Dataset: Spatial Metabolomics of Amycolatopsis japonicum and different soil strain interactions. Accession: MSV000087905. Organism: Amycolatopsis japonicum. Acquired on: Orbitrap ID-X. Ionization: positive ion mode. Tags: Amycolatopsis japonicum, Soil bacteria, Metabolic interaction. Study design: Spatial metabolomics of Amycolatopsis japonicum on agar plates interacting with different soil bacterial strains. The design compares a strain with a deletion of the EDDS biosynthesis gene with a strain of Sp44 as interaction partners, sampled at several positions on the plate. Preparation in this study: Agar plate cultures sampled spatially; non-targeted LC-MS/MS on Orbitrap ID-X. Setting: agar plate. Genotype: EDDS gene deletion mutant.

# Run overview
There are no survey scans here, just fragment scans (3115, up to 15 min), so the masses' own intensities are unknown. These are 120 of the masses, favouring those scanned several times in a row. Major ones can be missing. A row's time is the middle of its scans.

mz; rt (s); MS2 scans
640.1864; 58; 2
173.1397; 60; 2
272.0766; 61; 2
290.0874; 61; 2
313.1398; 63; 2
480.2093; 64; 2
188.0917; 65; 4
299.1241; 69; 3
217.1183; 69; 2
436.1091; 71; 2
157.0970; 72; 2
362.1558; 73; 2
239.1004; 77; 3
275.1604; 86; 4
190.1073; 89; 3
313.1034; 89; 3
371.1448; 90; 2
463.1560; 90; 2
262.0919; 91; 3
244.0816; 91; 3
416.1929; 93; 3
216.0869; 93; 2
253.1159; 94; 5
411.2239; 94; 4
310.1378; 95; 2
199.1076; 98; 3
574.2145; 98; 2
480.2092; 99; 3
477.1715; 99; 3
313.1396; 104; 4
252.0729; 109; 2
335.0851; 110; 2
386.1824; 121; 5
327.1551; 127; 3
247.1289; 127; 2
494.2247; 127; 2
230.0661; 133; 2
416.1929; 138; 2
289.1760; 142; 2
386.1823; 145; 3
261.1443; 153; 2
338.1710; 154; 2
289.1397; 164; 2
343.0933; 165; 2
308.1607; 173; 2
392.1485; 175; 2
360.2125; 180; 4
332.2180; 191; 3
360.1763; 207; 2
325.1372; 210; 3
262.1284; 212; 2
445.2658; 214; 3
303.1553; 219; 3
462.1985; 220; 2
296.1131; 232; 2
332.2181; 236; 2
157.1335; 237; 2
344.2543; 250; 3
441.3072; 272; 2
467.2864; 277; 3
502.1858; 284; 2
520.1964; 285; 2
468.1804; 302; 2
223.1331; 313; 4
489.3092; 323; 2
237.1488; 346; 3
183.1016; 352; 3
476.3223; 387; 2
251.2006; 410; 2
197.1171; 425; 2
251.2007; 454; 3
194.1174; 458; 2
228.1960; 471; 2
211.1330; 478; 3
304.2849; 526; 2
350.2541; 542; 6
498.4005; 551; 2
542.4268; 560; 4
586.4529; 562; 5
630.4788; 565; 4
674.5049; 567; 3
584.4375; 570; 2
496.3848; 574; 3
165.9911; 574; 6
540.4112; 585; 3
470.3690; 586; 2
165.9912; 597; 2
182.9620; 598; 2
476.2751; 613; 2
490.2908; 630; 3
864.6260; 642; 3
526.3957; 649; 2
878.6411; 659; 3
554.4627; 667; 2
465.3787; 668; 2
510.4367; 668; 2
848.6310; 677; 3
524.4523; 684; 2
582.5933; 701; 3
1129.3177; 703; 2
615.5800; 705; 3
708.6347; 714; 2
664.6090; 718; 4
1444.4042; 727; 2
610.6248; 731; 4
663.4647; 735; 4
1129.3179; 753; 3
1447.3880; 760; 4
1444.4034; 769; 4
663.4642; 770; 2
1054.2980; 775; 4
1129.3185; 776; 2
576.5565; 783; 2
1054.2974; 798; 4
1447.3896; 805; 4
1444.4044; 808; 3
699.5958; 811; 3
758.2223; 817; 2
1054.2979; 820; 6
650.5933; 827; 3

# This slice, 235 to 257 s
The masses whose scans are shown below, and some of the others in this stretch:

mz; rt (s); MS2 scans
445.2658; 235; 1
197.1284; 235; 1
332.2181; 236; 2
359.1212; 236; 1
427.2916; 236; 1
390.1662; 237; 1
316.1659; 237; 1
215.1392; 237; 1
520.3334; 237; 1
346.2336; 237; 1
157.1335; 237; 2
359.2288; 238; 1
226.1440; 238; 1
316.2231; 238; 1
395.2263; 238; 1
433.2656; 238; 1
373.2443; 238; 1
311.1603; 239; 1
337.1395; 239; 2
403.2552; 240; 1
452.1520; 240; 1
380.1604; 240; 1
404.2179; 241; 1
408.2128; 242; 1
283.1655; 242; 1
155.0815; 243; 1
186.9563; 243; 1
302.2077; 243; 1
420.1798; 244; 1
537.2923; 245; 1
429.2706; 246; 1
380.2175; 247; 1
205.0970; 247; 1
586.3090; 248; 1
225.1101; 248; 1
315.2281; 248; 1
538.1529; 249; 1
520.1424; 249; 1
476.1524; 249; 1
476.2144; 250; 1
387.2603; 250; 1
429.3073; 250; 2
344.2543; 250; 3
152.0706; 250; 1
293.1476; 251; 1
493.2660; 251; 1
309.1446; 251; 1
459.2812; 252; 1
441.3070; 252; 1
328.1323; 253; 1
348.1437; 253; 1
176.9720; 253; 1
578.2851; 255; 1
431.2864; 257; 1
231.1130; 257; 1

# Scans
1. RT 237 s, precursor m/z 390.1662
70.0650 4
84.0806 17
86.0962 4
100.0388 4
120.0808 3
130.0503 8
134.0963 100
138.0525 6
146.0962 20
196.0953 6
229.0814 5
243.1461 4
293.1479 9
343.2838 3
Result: Small ions: 146.0962 C10H12N+, 134.0963 C9H12N+, 84.0806 C5H10N+. Often a marker: 84.0806 (lysine or pipecolate immonium); isomers are possible. No confident formula. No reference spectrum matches.

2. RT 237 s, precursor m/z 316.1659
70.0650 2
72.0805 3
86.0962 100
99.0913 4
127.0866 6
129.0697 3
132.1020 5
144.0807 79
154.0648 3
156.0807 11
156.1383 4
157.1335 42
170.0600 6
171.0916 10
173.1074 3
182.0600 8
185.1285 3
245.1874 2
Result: Ion C17H22N3O3+, likely [M+H]+ of C17H21N3O3; structure open. Class: Carboxylic acids and derivatives.
Possible structures for C17H21N3O3 [M+H]+ (probability): CC(C)C(NC(=O)C1Cc2c([nH]c3ccccc23)CN1)C(=O)O (in silico) (0.20); CC(C)C(NC(=O)N1CCc2c([nH]c3ccccc23)C1)C(=O)O (0.04); other (0.76)
Fragment ions: m/z 182.0600 C12H8NO+ loss of C5H14N2O2; m/z 171.0916 C11H11N2+ loss of C6H11NO3; m/z 170.0600 C11H8NO+ loss of C6H14N2O2; m/z 157.1335 C8H17N2O+ loss of C9H5NO2; m/z 156.0807 C11H10N+ loss of C6H12N2O3; m/z 144.0807 C10H10N+ loss of C7H12N2O3; m/z 132.1020 C6H14NO2+ loss of C11H8N2O; m/z 127.0866 C6H11N2O+ loss of C11H11NO2; m/z 99.0913 C5H11N2+; m/z 86.0962 C5H12N+

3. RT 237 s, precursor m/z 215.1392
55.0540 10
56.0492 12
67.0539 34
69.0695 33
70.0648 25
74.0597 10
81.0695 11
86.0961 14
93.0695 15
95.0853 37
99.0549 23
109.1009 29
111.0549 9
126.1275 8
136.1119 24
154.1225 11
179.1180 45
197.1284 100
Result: The ion is C10H19N2O3+.
Fragment ions: m/z 197.1284 C10H17N2O2+ loss of H2O; m/z 179.1180 C10H15N2O+ loss of 2 H2O; m/z 154.1225 C9H16NO+ loss of CH3NO2; m/z 136.1119 C9H14N+ loss of CH5NO3; m/z 126.1275 C8H16N+ loss of C2H3NO3; m/z 111.0549 C5H7N2O+ loss of C5H12O2; m/z 109.1009 C8H13+ loss of C2H6N2O3; m/z 99.0549 C4H7N2O+ loss of C6H12O2; m/z 95.0853 C7H11+ loss of C3H8N2O3; m/z 93.0695 C7H9+ loss of C3H10N2O3; m/z 86.0961 C5H12N+ loss of C5H7NO3; m/z 81.0695 C6H9+ loss of C4H10N2O3; m/z 74.0597 C3H8NO+ loss of C7H11NO2; m/z 70.0648 C4H8N+ loss of C6H11NO3; m/z 69.0695 C5H9+ loss of C5H10N2O3; m/z 67.0539 C5H7+ loss of C5H12N2O3; m/z 56.0492 C3H6N+ loss of C7H13NO3; m/z 55.0540 C4H7+ loss of C6H12N2O3

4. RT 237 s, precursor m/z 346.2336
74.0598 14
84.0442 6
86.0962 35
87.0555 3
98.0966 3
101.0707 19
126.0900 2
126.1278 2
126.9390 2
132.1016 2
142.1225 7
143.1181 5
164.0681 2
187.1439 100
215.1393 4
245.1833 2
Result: Tentatively Thr-Ile-Leu, CCC(C)C(NC(=O)C(N)C(C)O)C(=O)NC(CC(C)C)C(=O)O or a related isomer (C16H31N3O5, [M+H]+). Class: Polypeptides.
Possible structures for C16H31N3O5 [M+H]+ (probability): Thr-Ile-Leu, CCC(C)C(NC(=O)C(N)C(C)O)C(=O)NC(CC(C)C)C(=O)O (0.09); Thr-Ile-Ile, CCC(C)C(NC(=O)C(NC(=O)C(N)C(C)O)C(C)CC)C(=O)O (0.05); Thr-Leu-Leu, CC(C)CC(NC(=O)C(CC(C)C)NC(=O)C(N)C(C)O)C(=O)O (0.05); Thr-Leu-Ile, CCC(C)C(NC(=O)C(CC(C)C)NC(=O)C(N)C(C)O)C(=O)O (0.04); other (0.77)
Fragment ions: m/z 215.1393 C10H19N2O3+ loss of C6H13NO2; m/z 187.1439 C9H19N2O2+ loss of C7H13NO3; m/z 143.1181 C7H15N2O+; m/z 142.1225 C8H16NO+; m/z 101.0707 C4H9N2O+; m/z 86.0962 C5H12N+; m/z 84.0442 C4H6NO+; m/z 74.0598 C3H8NO+

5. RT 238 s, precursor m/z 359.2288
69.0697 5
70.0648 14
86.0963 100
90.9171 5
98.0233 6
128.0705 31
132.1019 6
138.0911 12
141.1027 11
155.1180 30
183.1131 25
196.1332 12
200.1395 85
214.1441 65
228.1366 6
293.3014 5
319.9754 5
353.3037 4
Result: Tentatively Asn-Ile-Leu, CCC(C)C(NC(=O)C(N)CC(N)=O)C(=O)NC(CC(C)C)C(=O)O or a related isomer (C16H30N4O5, [M+H]+). Class: Polypeptides.
Fragment ions: m/z 214.1441 C11H20NO3+ loss of C5H11N3O2; m/z 200.1395 C9H18N3O2+ loss of C7H13NO3; m/z 196.1332 C11H18NO2+ loss of C5H13N3O3; m/z 183.1131 C9H15N2O2+ loss of C7H16N2O3; m/z 155.1180 C8H15N2O+; m/z 141.1027 C7H13N2O+; m/z 138.0911 C8H12NO+; m/z 132.1019 C6H14NO2+; m/z 128.0705 C6H10NO2+; m/z 98.0233 C4H4NO2+; m/z 86.0963 C5H12N+; m/z 70.0648 C4H8N+; m/z 69.0697 C5H9+

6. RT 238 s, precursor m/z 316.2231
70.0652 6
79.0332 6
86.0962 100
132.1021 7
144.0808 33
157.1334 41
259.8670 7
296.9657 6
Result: Ion C15H30N3O4+, likely [M+H]+ of C15H29N3O4; structure open.
Fragment ions: m/z 157.1334 C8H17N2O+ loss of C7H13NO3; m/z 144.0808 C10H10N+; m/z 132.1021 C6H14NO2+ loss of C9H16N2O2; m/z 86.0962 C5H12N+; m/z 70.0652 C4H8N+

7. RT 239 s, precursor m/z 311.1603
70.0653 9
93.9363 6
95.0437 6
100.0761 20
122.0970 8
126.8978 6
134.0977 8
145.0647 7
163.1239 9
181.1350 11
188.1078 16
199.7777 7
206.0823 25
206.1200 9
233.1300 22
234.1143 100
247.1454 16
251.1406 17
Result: Best ion formula, uncertain: C15H23N2O5+. This ion alone may not settle the call.

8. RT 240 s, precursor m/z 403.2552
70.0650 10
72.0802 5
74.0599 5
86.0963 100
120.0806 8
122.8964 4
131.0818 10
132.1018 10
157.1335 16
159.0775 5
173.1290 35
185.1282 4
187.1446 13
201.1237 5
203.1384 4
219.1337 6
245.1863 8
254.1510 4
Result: Ion C18H35N4O6+, likely [M+H]+ of C18H34N4O6; structure open. Class: Polypeptides.
Fragment ions: m/z 245.1863 C12H25N2O3+ loss of C6H10N2O3; m/z 219.1337 C9H19N2O4+ loss of C9H16N2O2; m/z 203.1384 C9H19N2O3+; m/z 201.1237 C9H17N2O3+; m/z 187.1446 C9H19N2O2+; m/z 185.1282 C9H17N2O2+; m/z 173.1290 C8H17N2O2+; m/z 157.1335 C8H17N2O+; m/z 132.1018 C6H14NO2+; m/z 131.0818 C5H11N2O2+; m/z 120.0806 C8H10N+; m/z 86.0963 C5H12N+; m/z 74.0599 C3H8NO+; m/z 72.0802 C4H10N+; m/z 70.0650 C4H8N+

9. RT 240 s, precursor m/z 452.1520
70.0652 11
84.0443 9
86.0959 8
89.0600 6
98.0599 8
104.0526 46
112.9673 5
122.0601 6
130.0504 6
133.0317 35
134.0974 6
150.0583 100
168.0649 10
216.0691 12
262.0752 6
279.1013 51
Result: Ion C17H30N3O7S2+, likely [M+H]+ of C17H29N3O7S2; structure open. Class: Carboxylic acids and derivatives.
Possible structures for C17H29N3O7S2 [M+H]+ (probability): CSCCC(NC(=O)CCC(NC(=O)C(CCSC)NC(C)=O)C(=O)O)C(=O)O (in silico) (0.22); other (0.78)
Fragment ions: m/z 279.1013 C10H19N2O5S+ loss of C7H11NO2S; m/z 216.0691 C9H14NO3S+; m/z 168.0649 C8H10NO3+; m/z 150.0583 C5H12NO2S+; m/z 133.0317 C5H9O2S+; m/z 130.0504 C5H8NO3+; m/z 122.0601 C7H8NO+; m/z 104.0526 C4H10NS+; m/z 98.0599 C5H8NO+; m/z 89.0600 C4H9O2+; m/z 86.0959 C5H12N+; m/z 84.0443 C4H6NO+; m/z 70.0652 C4H8N+

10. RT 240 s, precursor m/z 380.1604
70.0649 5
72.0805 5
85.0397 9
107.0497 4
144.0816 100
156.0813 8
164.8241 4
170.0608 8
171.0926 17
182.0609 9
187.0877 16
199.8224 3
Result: Small ions: 85.0397 C3H5N2O+, 70.0649 C4H8N+. No confident formula. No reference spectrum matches.

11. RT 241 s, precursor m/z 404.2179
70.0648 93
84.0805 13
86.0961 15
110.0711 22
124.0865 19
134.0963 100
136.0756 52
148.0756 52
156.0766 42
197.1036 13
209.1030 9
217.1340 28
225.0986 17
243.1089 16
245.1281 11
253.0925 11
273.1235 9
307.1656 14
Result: Best ion formula, uncertain: C21H30N3O5+.
Fragment ions: m/z 307.1656 C16H23N2O4+ loss of C5H7NO; m/z 273.1235 C15H17N2O3+ loss of C6H13NO2; m/z 245.1281 C14H17N2O2+ loss of C7H13NO3; m/z 243.1089 C11H17NO5+•; m/z 225.0986 C11H15NO4+•; m/z 217.1340 C13H17N2O+ loss of C8H13NO4; m/z 197.1036 C10H15NO3+•; m/z 156.0766 C6H10N3O2+; m/z 148.0756 C9H10NO+; m/z 136.0756 C8H10NO+; m/z 134.0963 C9H12N+; m/z 124.0865 C6H10N3+; m/z 110.0711 C5H8N3+; m/z 86.0961 C5H12N+; m/z 84.0805 C5H10N+; m/z 70.0648 C4H8N+

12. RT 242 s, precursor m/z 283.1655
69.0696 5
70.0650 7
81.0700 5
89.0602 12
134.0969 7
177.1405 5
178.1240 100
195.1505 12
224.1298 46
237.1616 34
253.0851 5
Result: Best ion formula, uncertain: C14H23N2O4+. This ion alone may not settle the call.

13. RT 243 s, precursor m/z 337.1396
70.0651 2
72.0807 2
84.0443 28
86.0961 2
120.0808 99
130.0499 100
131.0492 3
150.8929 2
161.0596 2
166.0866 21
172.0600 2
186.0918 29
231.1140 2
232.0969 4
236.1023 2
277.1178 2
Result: Ion C16H21N2O6+, likely [M+H]+ of C16H20N2O6; structure open. Class: Carboxylic acids and derivatives.
Possible structures for C16H20N2O6 [M+H]+ (probability): CC(=O)NC(CCC(=O)NC(Cc1ccccc1)C(=O)O)C(=O)O (in silico) (0.19); other (0.81)
Fragment ions: m/z 232.0969 C13H14NO3+ loss of C3H7NO3; m/z 186.0918 C12H12NO+ loss of C4H9NO5; m/z 166.0866 C9H12NO2+ loss of C7H9NO4; m/z 130.0499 C5H8NO3+; m/z 120.0808 C8H10N+; m/z 84.0443 C4H6NO+

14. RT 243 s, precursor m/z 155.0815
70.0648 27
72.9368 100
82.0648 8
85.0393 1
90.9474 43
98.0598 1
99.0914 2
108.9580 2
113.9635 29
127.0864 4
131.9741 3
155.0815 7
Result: Best ion formula, uncertain: C7H11N2O2+. Much of the strong signal is not assigned to this ion.

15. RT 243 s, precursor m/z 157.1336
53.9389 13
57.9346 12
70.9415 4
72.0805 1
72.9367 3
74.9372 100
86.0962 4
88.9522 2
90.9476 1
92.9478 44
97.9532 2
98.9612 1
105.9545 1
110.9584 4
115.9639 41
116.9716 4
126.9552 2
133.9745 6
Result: The ion is C8H17N2O+. This scan alone may not settle the call. Much of the strong signal is not assigned to this ion.

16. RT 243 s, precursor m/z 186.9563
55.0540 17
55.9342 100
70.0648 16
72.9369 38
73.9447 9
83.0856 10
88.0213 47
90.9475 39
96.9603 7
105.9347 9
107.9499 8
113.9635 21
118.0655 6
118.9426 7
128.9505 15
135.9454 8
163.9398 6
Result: Reads as inorganic or metal-containing ion.

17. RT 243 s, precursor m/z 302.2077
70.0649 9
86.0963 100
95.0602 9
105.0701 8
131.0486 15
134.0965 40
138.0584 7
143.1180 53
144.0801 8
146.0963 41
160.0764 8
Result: Best ion formula, uncertain: C14H28N3O4+. This scan alone may not settle the call.
Possible structures for C14H27N3O4 [M+H]+ (probability): Gly-Ile-Ile, CCC(C)C(NC(=O)C(NC(=O)CN)C(C)CC)C(=O)O (0.11); Gly-Leu-Ile, CCC(C)C(NC(=O)C(CC(C)C)NC(=O)CN)C(=O)O (0.03); Gly-Ile-Leu, CCC(C)C(NC(=O)CN)C(=O)NC(CC(C)C)C(=O)O (0.03); other (0.83)
Fragment ions: m/z 160.0764 C10H10NO+; m/z 146.0963 C10H12N+; m/z 144.0801 C10H10N+; m/z 143.1180 C7H15N2O+ loss of C7H13NO3; m/z 134.0965 C9H12N+; m/z 131.0486 C9H7O+; m/z 105.0701 C8H9+; m/z 95.0602 C5H7N2+; m/z 86.0963 C5H12N+; m/z 70.0649 C4H8N+

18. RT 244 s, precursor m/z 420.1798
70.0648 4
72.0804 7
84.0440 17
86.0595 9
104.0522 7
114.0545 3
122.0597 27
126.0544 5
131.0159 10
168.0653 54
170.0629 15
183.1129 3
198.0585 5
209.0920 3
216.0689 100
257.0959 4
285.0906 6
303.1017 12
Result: Candidate ion formulas, none certain: C17H30N3O7S+ 0.54. The first would be C17H29N3O7S as [M+H]+. Under C17H30N3O7S+: peaks explained: 285.0906 C12H17N2O4S+, 216.0689 C9H14NO3S+, 198.0585 C9H12NO2S+, 170.0629 C8H12NOS+, 168.0653 C8H10NO3+, 131.0159 C5H7O2S+, 126.0544 C6H8NO2+, 122.0597 C7H8NO+, 104.0522 C4H10NS+, 86.0595 C4H8NO+, 84.0440 C4H6NO+, 72.0804 C4H10N+. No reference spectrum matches.

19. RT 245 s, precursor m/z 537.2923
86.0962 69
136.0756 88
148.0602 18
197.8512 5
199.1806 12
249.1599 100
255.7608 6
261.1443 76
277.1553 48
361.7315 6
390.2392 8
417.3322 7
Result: Ion C26H41N4O8+, likely [M+H]+ of C26H40N4O8; structure open. Class: Polypeptides.
Possible structures for C26H40N4O8 [M+H]+ (probability): CC(C)CC(N)C(=O)NC(Cc1ccc(O)cc1)C(=O)NC(CC(C)C)C(=O)NC(CCC(=O)O)C(=O)O (0.18); CC(C)CC(NC(=O)C(N)Cc1ccc(O)cc1)C(=O)NC(CC(C)C)C(=O)NC(CCC(=O)O)C(=O)O (in silico) (0.08); CCC(C)C(NC(=O)C(N)Cc1ccc(O)cc1)C(=O)NC(CC(C)C)C(=O)NC(CCC(=O)O)C(=O)O (in silico) (0.06); CCC(C)C(NC(=O)C(CC(C)C)NC(=O)C(N)Cc1ccc(O)cc1)C(=O)NC(CCC(=O)O)C(=O)O (in silico) (0.03); other (0.65)
Fragment ions: m/z 261.1443 C11H21N2O5+; m/z 249.1599 C14H21N2O2+; m/z 199.1806 C11H23N2O+; m/z 148.0602 C5H10NO4+; m/z 136.0756 C8H10NO+; m/z 86.0962 C5H12N+

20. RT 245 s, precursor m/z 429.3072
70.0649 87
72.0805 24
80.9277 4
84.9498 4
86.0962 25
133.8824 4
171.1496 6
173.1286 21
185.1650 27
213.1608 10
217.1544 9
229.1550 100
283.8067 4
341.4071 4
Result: Ion C21H41N4O5+, likely [M+H]+ of C21H40N4O5; structure open. This scan alone may not settle the call.
Fragment ions: m/z 229.1550 C11H21N2O3+; m/z 217.1544 C10H21N2O3+; m/z 185.1650 C10H21N2O+; m/z 173.1286 C8H17N2O2+; m/z 171.1496 C9H19N2O+; m/z 86.0962 C5H12N+; m/z 72.0805 C4H10N+; m/z 70.0649 C4H8N+

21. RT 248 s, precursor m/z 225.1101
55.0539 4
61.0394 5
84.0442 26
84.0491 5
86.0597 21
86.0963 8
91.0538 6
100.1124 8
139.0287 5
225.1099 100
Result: Small ions: 91.0538 C7H7+, 86.0963 C5H12N+, 86.0597 C4H8NO+, 55.0539 C4H7+. Often a marker: 91.0538 (benzyl or tropylium), 86.0963 (leucine or isoleucine immonium); isomers are possible. No confident formula. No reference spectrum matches.

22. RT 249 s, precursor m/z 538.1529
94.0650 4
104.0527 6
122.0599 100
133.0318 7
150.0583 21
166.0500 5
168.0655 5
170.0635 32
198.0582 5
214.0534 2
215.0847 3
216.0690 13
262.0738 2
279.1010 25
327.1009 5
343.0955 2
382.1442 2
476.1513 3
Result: Candidate ion formulas, none certain: C28H28NO8S+ 0.68. The first would be C28H27NO8S as [M+H]+. Under C28H28NO8S+: fragments: 327.1009 C22H15O3+, 279.1010 C18H15O3+, 216.0690 C9H14NO3S+, 198.0582 C9H12NO2S+, 170.0635 C8H12NOS+, 168.0655 C8H10NO3+, 166.0500 C8H8NO3+, 150.0583 C5H12NO2S+, 133.0318 C5H9O2S+, 122.0599 C7H8NO+, 104.0527 C4H10NS+. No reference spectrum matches.

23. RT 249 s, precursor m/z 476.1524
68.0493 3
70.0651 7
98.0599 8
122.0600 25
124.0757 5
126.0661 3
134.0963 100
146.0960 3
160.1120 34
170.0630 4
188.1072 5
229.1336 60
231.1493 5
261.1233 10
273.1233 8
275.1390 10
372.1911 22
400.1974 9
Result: Small ions: 160.1120 C11H14N+, 134.0963 C9H12N+, 124.0757 C7H10NO+, 122.0600 C7H8NO+, 98.0599 C5H8NO+, 70.0651 C4H8N+. Candidate ion formulas, none certain: C19H30N3O7S2+ 0.08. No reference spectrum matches.

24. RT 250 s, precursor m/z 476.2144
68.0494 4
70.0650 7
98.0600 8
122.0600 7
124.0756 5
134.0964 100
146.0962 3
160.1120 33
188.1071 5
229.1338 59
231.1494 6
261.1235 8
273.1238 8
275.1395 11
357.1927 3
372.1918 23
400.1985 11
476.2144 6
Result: Small ions: 160.1120 C11H14N+, 134.0964 C9H12N+, 122.0600 C7H8NO+, 98.0600 C5H8NO+, 70.0650 C4H8N+. No confident formula. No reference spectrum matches.

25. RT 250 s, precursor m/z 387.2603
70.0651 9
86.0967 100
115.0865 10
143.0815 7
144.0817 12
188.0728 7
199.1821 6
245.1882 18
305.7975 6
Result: Best ion formula, uncertain: C18H35N4O5+.
Possible structures for C18H34N4O5 [M+H]+ (probability): CCC(C)C(N)C(=O)NC(C)C(=O)NC(C)C(=O)NC(C(=O)O)C(C)CC (0.20); other (0.80)
Fragment ions: m/z 245.1882 C15H23N3+•; m/z 143.0815 C6H11N2O2+; m/z 115.0865 C5H11N2O+; m/z 86.0967 C5H12N+; m/z 70.0651 C4H8N+

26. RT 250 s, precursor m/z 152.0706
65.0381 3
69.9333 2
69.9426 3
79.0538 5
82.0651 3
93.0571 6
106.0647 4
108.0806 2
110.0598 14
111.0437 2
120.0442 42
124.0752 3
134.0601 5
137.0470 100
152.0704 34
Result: The ion is C8H10NO2+. Class: Benzene and substituted derivatives.
Fragment ions: m/z 152.0704 C8H10NO2+ precursor; m/z 137.0470 C7H7NO2+•; m/z 134.0601 C8H8NO+ loss of H2O; m/z 120.0442 C7H6NO+ loss of CH4O; m/z 110.0598 C6H8NO+ loss of C2H2O; m/z 106.0647 C7H8N+ loss of CH2O2; m/z 79.0538 C6H7+ loss of C2H3NO2

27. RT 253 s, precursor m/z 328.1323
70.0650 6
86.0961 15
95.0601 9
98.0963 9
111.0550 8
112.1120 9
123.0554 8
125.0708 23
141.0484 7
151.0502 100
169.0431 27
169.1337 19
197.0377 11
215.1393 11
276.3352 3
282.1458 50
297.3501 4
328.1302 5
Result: Small ions: 169.1337 C9H17N2O+, 125.0708 C6H9N2O+, 123.0554 C6H7N2O+, 112.1120 C7H14N+, 111.0550 C5H7N2O+, 98.0963 C6H12N+, 95.0601 C5H7N2+, 86.0961 C5H12N+, 70.0650 C4H8N+. Often a marker: 86.0961 (leucine or isoleucine immonium); isomers are possible. No confident formula. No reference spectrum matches.

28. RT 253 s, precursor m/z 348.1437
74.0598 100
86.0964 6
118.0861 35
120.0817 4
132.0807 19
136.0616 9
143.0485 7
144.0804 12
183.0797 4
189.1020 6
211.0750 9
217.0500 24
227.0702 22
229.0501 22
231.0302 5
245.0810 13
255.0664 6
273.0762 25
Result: Best ion formula, uncertain: C18H22NO6+.
Fragment ions: m/z 273.0762 C15H13O5+ loss of C3H9NO; m/z 245.0810 C14H13O4+ loss of C4H9NO2; m/z 229.0501 C13H9O4+ loss of C5H13NO2; m/z 227.0702 C14H11O3+ loss of C4H11NO3; m/z 217.0500 C12H9O4+ loss of C6H13NO2; m/z 211.0750 C14H11O2+ loss of C4H11NO4; m/z 183.0797 C13H11O+ loss of C5H11NO5; m/z 144.0804 C10H10N+; m/z 143.0485 C10H7O+; m/z 132.0807 C9H10N+; m/z 118.0861 C5H12NO2+; m/z 86.0964 C5H12N+; m/z 74.0598 C3H8NO+

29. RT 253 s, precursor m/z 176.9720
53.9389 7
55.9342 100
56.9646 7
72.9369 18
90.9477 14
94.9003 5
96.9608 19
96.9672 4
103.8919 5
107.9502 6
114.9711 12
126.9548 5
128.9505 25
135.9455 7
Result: Reads as inorganic or metal-containing ion.

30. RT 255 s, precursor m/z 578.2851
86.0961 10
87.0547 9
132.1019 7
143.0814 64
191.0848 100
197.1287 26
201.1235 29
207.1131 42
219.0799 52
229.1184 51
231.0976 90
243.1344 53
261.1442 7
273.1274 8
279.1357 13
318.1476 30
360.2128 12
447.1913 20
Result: Small ions: 143.0814 C6H11N2O2+, 132.1019 C6H14NO2+, 87.0547 C3H7N2O+, 86.0961 C5H12N+. No confident formula. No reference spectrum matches.

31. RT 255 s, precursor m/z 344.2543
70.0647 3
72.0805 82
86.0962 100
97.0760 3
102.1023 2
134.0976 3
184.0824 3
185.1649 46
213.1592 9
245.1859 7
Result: Ion C17H34N3O4+, likely [M+H]+ of C17H33N3O4; structure open. Class: Polypeptides.
Possible structures for C17H33N3O4 [M+H]+ (probability): Val-Ile-Ile, CCC(C)C(NC(=O)C(NC(=O)C(N)C(C)C)C(C)CC)C(=O)O (0.06); Val-Ile-Leu, CCC(C)C(NC(=O)C(N)C(C)C)C(=O)NC(CC(C)C)C(=O)O (0.04); Val-Leu-Ile, CCC(C)C(NC(=O)C(CC(C)C)NC(=O)C(N)C(C)C)C(=O)O (0.03); other (0.87)
Fragment ions: m/z 245.1859 C12H25N2O3+ loss of C5H9NO; m/z 213.1592 C11H21N2O2+ loss of C6H13NO2; m/z 185.1649 C10H21N2O+ loss of C7H13NO3; m/z 86.0962 C5H12N+; m/z 72.0805 C4H10N+

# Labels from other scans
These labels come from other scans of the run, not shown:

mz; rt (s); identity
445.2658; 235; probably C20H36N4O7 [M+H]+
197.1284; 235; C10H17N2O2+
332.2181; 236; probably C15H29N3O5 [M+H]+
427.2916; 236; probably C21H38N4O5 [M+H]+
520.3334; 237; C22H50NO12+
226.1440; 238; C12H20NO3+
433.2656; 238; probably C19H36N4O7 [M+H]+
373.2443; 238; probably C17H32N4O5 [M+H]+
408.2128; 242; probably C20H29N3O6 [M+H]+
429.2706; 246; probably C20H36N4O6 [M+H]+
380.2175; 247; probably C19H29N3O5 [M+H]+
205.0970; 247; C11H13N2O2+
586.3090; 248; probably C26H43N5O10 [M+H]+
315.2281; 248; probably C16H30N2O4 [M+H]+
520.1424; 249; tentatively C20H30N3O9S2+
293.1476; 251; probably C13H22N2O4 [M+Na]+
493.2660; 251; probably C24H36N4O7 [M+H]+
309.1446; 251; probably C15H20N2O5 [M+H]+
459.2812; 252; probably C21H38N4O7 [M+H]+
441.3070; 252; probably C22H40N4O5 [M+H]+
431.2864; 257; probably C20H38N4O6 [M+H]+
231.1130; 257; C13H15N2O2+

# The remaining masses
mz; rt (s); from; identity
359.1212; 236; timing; probably [M+Na]+ of the molecule that gives 337.1395 (C16H20N2O6)
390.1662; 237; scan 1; not assigned
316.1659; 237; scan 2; probably C17H21N3O3 [M+H]+
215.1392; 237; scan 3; C10H19N2O3+
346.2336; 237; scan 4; tentatively Thr-Ile-Leu or an isomer, C16H31N3O5 [M+H]+
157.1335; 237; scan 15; probably C8H17N2O+ (the spectrum may be mixed)
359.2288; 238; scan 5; tentatively Asn-Ile-Leu or an isomer, C16H30N4O5 [M+H]+
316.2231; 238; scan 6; probably C15H29N3O4 [M+H]+
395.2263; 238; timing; probably [M+Na]+ of the molecule that gives 373.2443 (C17H32N4O5)
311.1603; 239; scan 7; tentatively C15H23N2O5+
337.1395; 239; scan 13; probably C16H20N2O6 [M+H]+
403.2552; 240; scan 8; probably C18H34N4O6 [M+H]+
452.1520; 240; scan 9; probably C17H29N3O7S2 [M+H]+
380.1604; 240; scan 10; not assigned
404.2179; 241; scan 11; tentatively C21H30N3O5+
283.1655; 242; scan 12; tentatively C14H23N2O4+
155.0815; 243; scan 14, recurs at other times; tentatively C7H11N2O2+ (the spectrum may be mixed) (perhaps background, or a peak's tail)
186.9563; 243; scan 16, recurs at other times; probably an inorganic or metal-containing ion (perhaps background, or a peak's tail)
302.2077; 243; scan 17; tentatively C14H28N3O4+
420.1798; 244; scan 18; not assigned
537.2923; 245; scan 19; probably C26H40N4O8 [M+H]+
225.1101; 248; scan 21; not assigned
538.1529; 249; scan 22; not assigned
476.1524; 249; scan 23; not assigned
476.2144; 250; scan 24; not assigned
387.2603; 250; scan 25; tentatively C18H35N4O5+
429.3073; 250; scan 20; probably C21H40N4O5 [M+H]+
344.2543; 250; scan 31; probably C17H33N3O4 [M+H]+
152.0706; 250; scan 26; C8H10NO2+
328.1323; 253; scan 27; not assigned
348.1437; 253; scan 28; tentatively C18H22NO6+
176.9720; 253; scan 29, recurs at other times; probably an inorganic or metal-containing ion (perhaps background, or a peak's tail)
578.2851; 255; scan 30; not assigned

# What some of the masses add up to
- At 238 s, 2 masses probably come from one molecule, C17H32N4O5: 373.2443 [M+H]+ and 395.2263 [M+Na]+.
- At 239 s, 2 masses probably come from one molecule, C16H20N2O6: 337.1395 [M+H]+ and 359.1212 [M+Na]+.